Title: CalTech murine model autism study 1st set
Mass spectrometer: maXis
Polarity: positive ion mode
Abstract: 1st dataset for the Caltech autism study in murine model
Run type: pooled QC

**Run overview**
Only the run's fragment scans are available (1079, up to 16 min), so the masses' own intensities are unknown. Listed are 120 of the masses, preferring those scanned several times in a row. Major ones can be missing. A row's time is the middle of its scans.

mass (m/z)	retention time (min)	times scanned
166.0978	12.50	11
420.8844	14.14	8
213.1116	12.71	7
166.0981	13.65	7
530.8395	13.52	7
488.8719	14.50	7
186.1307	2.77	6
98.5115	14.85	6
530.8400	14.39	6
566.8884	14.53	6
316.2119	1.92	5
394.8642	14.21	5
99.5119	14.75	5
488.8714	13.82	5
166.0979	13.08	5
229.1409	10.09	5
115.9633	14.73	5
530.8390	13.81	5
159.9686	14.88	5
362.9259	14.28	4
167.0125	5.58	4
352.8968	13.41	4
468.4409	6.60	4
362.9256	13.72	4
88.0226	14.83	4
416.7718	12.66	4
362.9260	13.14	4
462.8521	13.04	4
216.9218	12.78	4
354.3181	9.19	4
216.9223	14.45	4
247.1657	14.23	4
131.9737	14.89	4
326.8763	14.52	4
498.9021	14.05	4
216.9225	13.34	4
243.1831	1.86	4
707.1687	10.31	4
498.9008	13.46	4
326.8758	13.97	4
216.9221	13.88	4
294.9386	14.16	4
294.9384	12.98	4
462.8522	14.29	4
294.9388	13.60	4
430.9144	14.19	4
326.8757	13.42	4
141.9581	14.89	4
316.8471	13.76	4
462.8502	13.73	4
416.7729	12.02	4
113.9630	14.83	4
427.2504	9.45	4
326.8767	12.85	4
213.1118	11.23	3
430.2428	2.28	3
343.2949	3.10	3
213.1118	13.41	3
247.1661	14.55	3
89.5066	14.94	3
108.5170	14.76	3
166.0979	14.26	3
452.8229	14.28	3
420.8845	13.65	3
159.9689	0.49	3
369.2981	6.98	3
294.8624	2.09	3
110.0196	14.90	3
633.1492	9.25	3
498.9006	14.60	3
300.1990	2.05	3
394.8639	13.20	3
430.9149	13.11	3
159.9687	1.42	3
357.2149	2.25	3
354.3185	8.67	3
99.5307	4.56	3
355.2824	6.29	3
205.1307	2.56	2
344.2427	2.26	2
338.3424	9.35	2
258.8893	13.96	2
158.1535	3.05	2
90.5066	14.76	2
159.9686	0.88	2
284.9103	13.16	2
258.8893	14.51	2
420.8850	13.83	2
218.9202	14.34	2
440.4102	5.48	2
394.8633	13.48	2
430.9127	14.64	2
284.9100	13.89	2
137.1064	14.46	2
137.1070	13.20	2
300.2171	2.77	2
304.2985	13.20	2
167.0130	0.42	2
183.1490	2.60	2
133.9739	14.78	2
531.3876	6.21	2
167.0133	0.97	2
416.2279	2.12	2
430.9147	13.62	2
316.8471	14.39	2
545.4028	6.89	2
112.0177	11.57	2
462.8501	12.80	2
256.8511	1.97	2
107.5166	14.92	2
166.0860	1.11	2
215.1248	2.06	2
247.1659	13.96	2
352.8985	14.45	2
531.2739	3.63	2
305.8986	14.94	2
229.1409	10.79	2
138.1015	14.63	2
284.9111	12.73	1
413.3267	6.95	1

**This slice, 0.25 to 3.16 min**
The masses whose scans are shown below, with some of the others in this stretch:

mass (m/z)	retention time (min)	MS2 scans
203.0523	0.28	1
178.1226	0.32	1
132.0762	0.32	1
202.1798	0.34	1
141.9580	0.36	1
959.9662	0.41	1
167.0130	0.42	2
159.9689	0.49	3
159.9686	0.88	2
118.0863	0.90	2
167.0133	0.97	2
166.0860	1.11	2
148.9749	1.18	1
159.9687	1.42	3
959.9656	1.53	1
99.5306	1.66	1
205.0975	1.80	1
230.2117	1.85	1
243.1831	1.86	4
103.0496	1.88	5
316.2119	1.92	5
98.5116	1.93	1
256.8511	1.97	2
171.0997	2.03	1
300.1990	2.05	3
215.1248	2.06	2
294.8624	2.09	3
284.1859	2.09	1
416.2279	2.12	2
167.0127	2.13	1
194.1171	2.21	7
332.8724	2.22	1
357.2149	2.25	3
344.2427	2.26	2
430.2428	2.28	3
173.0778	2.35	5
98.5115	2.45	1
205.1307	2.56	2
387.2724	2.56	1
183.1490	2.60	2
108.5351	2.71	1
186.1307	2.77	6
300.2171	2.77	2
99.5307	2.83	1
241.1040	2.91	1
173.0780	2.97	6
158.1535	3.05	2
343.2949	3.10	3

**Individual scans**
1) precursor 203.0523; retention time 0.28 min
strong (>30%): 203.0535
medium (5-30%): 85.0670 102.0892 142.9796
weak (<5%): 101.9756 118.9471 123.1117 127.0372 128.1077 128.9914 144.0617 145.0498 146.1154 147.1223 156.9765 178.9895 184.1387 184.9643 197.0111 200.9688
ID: Best ion formula, uncertain: C6H12NaO6+.

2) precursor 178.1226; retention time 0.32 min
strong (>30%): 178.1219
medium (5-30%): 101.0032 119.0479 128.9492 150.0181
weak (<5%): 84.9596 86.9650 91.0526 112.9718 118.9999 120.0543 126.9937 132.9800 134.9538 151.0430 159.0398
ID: Best ion formula, uncertain: C11H16NO+.

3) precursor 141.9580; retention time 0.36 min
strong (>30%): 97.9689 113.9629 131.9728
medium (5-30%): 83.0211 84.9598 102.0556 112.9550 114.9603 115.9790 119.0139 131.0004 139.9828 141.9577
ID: Reads as inorganic or metal-containing ion. Confidence 0.80.

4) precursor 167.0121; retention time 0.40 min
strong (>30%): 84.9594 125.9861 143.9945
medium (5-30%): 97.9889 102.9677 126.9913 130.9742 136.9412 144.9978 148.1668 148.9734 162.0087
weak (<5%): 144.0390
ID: Reads as inorganic or metal-containing ion. Confidence 0.80.

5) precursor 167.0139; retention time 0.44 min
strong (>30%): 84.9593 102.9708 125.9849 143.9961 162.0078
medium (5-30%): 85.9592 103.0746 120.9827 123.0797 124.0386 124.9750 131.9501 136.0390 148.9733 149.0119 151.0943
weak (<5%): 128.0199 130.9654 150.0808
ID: Probably not a sample metabolite as such: manganese adduct ion, MnC6H10NO+. Confidence 0.63.

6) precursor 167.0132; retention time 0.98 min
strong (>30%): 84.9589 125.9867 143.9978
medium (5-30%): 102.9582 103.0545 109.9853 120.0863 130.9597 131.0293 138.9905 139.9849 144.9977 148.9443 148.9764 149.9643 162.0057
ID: Probably not a sample metabolite as such: manganese adduct ion, MnC6H10NO+. Confidence 0.63.

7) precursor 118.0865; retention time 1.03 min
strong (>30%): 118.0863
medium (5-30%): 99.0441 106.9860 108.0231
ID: Best ion formula, uncertain: C5H12NO2+.

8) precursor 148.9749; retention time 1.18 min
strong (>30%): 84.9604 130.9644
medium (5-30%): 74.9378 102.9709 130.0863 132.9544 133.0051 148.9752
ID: Reads as inorganic or metal-containing ion. Confidence 0.80.

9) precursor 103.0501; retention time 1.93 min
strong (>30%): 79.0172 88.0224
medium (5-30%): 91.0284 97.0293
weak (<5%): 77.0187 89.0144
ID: Best ion formula, uncertain: C3H7N2O2+. Much of the strong signal is not assigned to this ion.

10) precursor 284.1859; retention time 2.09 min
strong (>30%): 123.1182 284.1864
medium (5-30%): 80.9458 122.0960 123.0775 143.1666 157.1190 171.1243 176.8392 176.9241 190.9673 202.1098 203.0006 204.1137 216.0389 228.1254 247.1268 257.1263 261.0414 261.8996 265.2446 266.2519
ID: Neutral losses: C2H8NO4P to 143.1666. Formula: undetermined. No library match.

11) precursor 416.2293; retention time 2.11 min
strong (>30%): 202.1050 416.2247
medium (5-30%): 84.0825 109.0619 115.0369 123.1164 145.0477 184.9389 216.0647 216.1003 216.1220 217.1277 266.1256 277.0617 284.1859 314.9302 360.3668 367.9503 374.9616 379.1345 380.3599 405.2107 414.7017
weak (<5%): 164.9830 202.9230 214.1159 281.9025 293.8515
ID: Neutral losses: C5H8O4 to 284.1859. Formula: undetermined. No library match.

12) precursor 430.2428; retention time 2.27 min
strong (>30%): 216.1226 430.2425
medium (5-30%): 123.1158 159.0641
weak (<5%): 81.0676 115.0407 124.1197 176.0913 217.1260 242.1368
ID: [M+H]+ of C21H35NO8, probably COC(=O)CCC(=O)OCCN1C(C)(C)CC(OC(=O)CCC(=O)OC)CC1(C)C. Confidence 0.76. Likely class: Carboxylic acids and derivatives.
Fragment ions:
- m/z 123.1158 C9H15+
- m/z 159.0641 C7H11O4+ (*CCOC(=O)CCC(=O)OC)
- m/z 176.0913 C7H14NO4+
- m/z 216.1226 C10H18NO4+
- m/z 242.1368 C12H20NO4+
- m/z 430.2425 C21H36NO8+ precursor
Chance of each structure for C21H35NO8 [M+H]+:
- COC(=O)CCC(=O)OCCN1C(C)(C)CC(OC(=O)CCC(=O)OC)CC1(C)C, p=76%
- not listed, p=24%

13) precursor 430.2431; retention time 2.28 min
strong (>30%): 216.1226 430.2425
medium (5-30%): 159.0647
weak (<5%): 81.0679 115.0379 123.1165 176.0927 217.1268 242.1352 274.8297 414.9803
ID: [M+H]+ of C21H35NO8, probably COC(=O)CCC(=O)OCCN1C(C)(C)CC(OC(=O)CCC(=O)OC)CC1(C)C. Confidence 0.75.
Fragment ions:
- m/z 115.0379 C5H7O3+ (*C(=O)CCC(=O)OC)
- m/z 123.1165 C9H15+
- m/z 159.0647 C7H11O4+ (*CCOC(=O)CCC(=O)OC)
- m/z 216.1226 C10H18NO4+
- m/z 430.2425 C21H36NO8+ precursor
Chance of each structure for C21H35NO8 [M+H]+:
- COC(=O)CCC(=O)OCCN1C(C)(C)CC(OC(=O)CCC(=O)OC)CC1(C)C, p=75%
- not listed, p=25%

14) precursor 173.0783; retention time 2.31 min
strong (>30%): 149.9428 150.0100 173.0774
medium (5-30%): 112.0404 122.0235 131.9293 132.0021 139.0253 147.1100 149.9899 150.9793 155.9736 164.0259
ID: Best ion formula, uncertain: C6H14NaO4+. The call may need more than this one scan. Much of the strong signal is not assigned to this ion.

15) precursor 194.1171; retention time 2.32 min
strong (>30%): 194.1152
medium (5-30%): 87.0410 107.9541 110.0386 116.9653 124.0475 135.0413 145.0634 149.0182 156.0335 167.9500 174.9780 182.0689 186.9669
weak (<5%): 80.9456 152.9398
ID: Best ion formula, uncertain: C11H16NO2+. A better scan would help confirm this.

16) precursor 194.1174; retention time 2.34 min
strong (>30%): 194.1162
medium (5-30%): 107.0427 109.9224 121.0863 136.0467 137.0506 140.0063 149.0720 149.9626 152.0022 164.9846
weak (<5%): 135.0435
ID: Best ion formula, uncertain: C11H16NO2+.

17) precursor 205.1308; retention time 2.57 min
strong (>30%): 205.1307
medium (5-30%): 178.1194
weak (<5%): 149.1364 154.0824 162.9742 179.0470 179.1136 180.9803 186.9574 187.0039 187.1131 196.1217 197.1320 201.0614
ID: C10H18N2NaO+; most likely C10H18N2O as [M+Na]+. No structure assigned. Another ion of the same compound would help confirm this. Confidence 0.92.
Fragment ions:
- m/z 178.1194 C9H17NNaO+ (HCN lost)
- m/z 179.1136 C8H16N2NaO+ (C2H2 lost)
- m/z 205.1307 C10H18N2NaO+ precursor

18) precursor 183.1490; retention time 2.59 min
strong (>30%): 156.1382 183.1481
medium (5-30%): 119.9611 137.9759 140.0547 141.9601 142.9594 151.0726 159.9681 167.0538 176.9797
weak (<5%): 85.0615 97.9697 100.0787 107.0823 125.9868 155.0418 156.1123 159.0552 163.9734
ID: Elutes with scan 17, and together they fit one molecule, C10H18N2O, as [M+Na]+ there and [M+H]+ here. So this ion is probably C10H19N2O+.
Fragment ions:
- m/z 156.1382 C9H18NO+ (HCN lost)
- m/z 183.1481 C10H19N2O+ precursor

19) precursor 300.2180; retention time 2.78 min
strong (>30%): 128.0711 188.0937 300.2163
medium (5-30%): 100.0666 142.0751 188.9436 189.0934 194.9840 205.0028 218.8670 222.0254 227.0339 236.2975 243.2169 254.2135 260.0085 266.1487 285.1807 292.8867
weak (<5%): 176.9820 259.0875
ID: Best ion formula, uncertain: C16H30NO4+. A better scan would help confirm this.

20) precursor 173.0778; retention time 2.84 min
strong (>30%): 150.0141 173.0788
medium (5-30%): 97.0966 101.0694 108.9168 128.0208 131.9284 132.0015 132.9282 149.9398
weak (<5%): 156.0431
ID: Neutral losses: C2H7N to 128.0208. Formula: undetermined. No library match.

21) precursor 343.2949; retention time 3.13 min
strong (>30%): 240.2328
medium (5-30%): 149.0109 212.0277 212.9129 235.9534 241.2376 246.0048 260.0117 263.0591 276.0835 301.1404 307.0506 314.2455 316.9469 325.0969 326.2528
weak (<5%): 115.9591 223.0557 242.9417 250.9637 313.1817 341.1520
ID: Composition C19H39N2O3+; not identified further. Confidence 0.95. Likely class: Carboxylic acids and derivatives.
Fragment ions:
- m/z 240.2328 C15H30NO+

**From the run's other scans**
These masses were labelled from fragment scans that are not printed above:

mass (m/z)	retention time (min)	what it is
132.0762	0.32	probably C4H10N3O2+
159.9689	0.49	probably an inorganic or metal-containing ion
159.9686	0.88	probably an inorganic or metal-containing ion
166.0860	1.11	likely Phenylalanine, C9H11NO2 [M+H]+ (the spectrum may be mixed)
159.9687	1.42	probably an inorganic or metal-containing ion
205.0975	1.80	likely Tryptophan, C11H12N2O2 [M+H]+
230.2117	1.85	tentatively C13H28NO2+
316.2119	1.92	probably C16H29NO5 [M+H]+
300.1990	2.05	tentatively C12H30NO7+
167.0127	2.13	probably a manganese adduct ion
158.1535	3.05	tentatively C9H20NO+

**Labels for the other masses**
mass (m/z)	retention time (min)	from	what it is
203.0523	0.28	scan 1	tentatively C6H12NaO6+
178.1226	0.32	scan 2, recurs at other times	tentatively C11H16NO+ (perhaps background, or a peak's tail)
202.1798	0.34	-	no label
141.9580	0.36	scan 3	probably an inorganic or metal-containing ion
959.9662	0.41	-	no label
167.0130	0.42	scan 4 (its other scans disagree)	probably an inorganic or metal-containing ion
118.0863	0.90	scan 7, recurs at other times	tentatively C5H12NO2+ (perhaps background, or a peak's tail)
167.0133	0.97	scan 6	probably a manganese adduct ion
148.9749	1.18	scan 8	probably an inorganic or metal-containing ion
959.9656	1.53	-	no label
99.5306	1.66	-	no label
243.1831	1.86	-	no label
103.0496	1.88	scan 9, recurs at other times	tentatively C3H7N2O2+ (the spectrum may be mixed) (perhaps background, or a peak's tail)
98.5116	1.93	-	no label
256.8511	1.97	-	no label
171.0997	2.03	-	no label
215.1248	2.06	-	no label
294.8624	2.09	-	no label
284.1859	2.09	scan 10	no label
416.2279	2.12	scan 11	no label
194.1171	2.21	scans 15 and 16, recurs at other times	tentatively C11H16NO2+ (perhaps background, or a peak's tail)
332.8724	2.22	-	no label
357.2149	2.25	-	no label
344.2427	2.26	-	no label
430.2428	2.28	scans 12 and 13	likely COC(=O)CCC(=O)OCCN1C(C)(C)CC(OC(=O)CCC(=O)OC)CC1(C)C, C21H35NO8 [M+H]+, usually a lab contaminant
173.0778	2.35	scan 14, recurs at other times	tentatively C6H14NaO4+ (the spectrum may be mixed) (perhaps background, or a peak's tail)
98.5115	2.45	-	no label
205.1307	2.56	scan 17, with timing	probably [M+Na]+ of the molecule that gives 183.1490 (C10H18N2O)
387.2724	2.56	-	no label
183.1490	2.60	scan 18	probably C10H18N2O [M+H]+
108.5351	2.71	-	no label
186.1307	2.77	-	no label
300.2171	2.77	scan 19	tentatively C16H30NO4+
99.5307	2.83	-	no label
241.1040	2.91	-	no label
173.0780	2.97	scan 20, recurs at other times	no label (perhaps background, or a peak's tail)
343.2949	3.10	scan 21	C19H39N2O3+

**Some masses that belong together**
- At 2.60 min, 2 masses probably come from one molecule, C10H18N2O: 183.1490 [M+H]+ and 205.1307 [M+Na]+.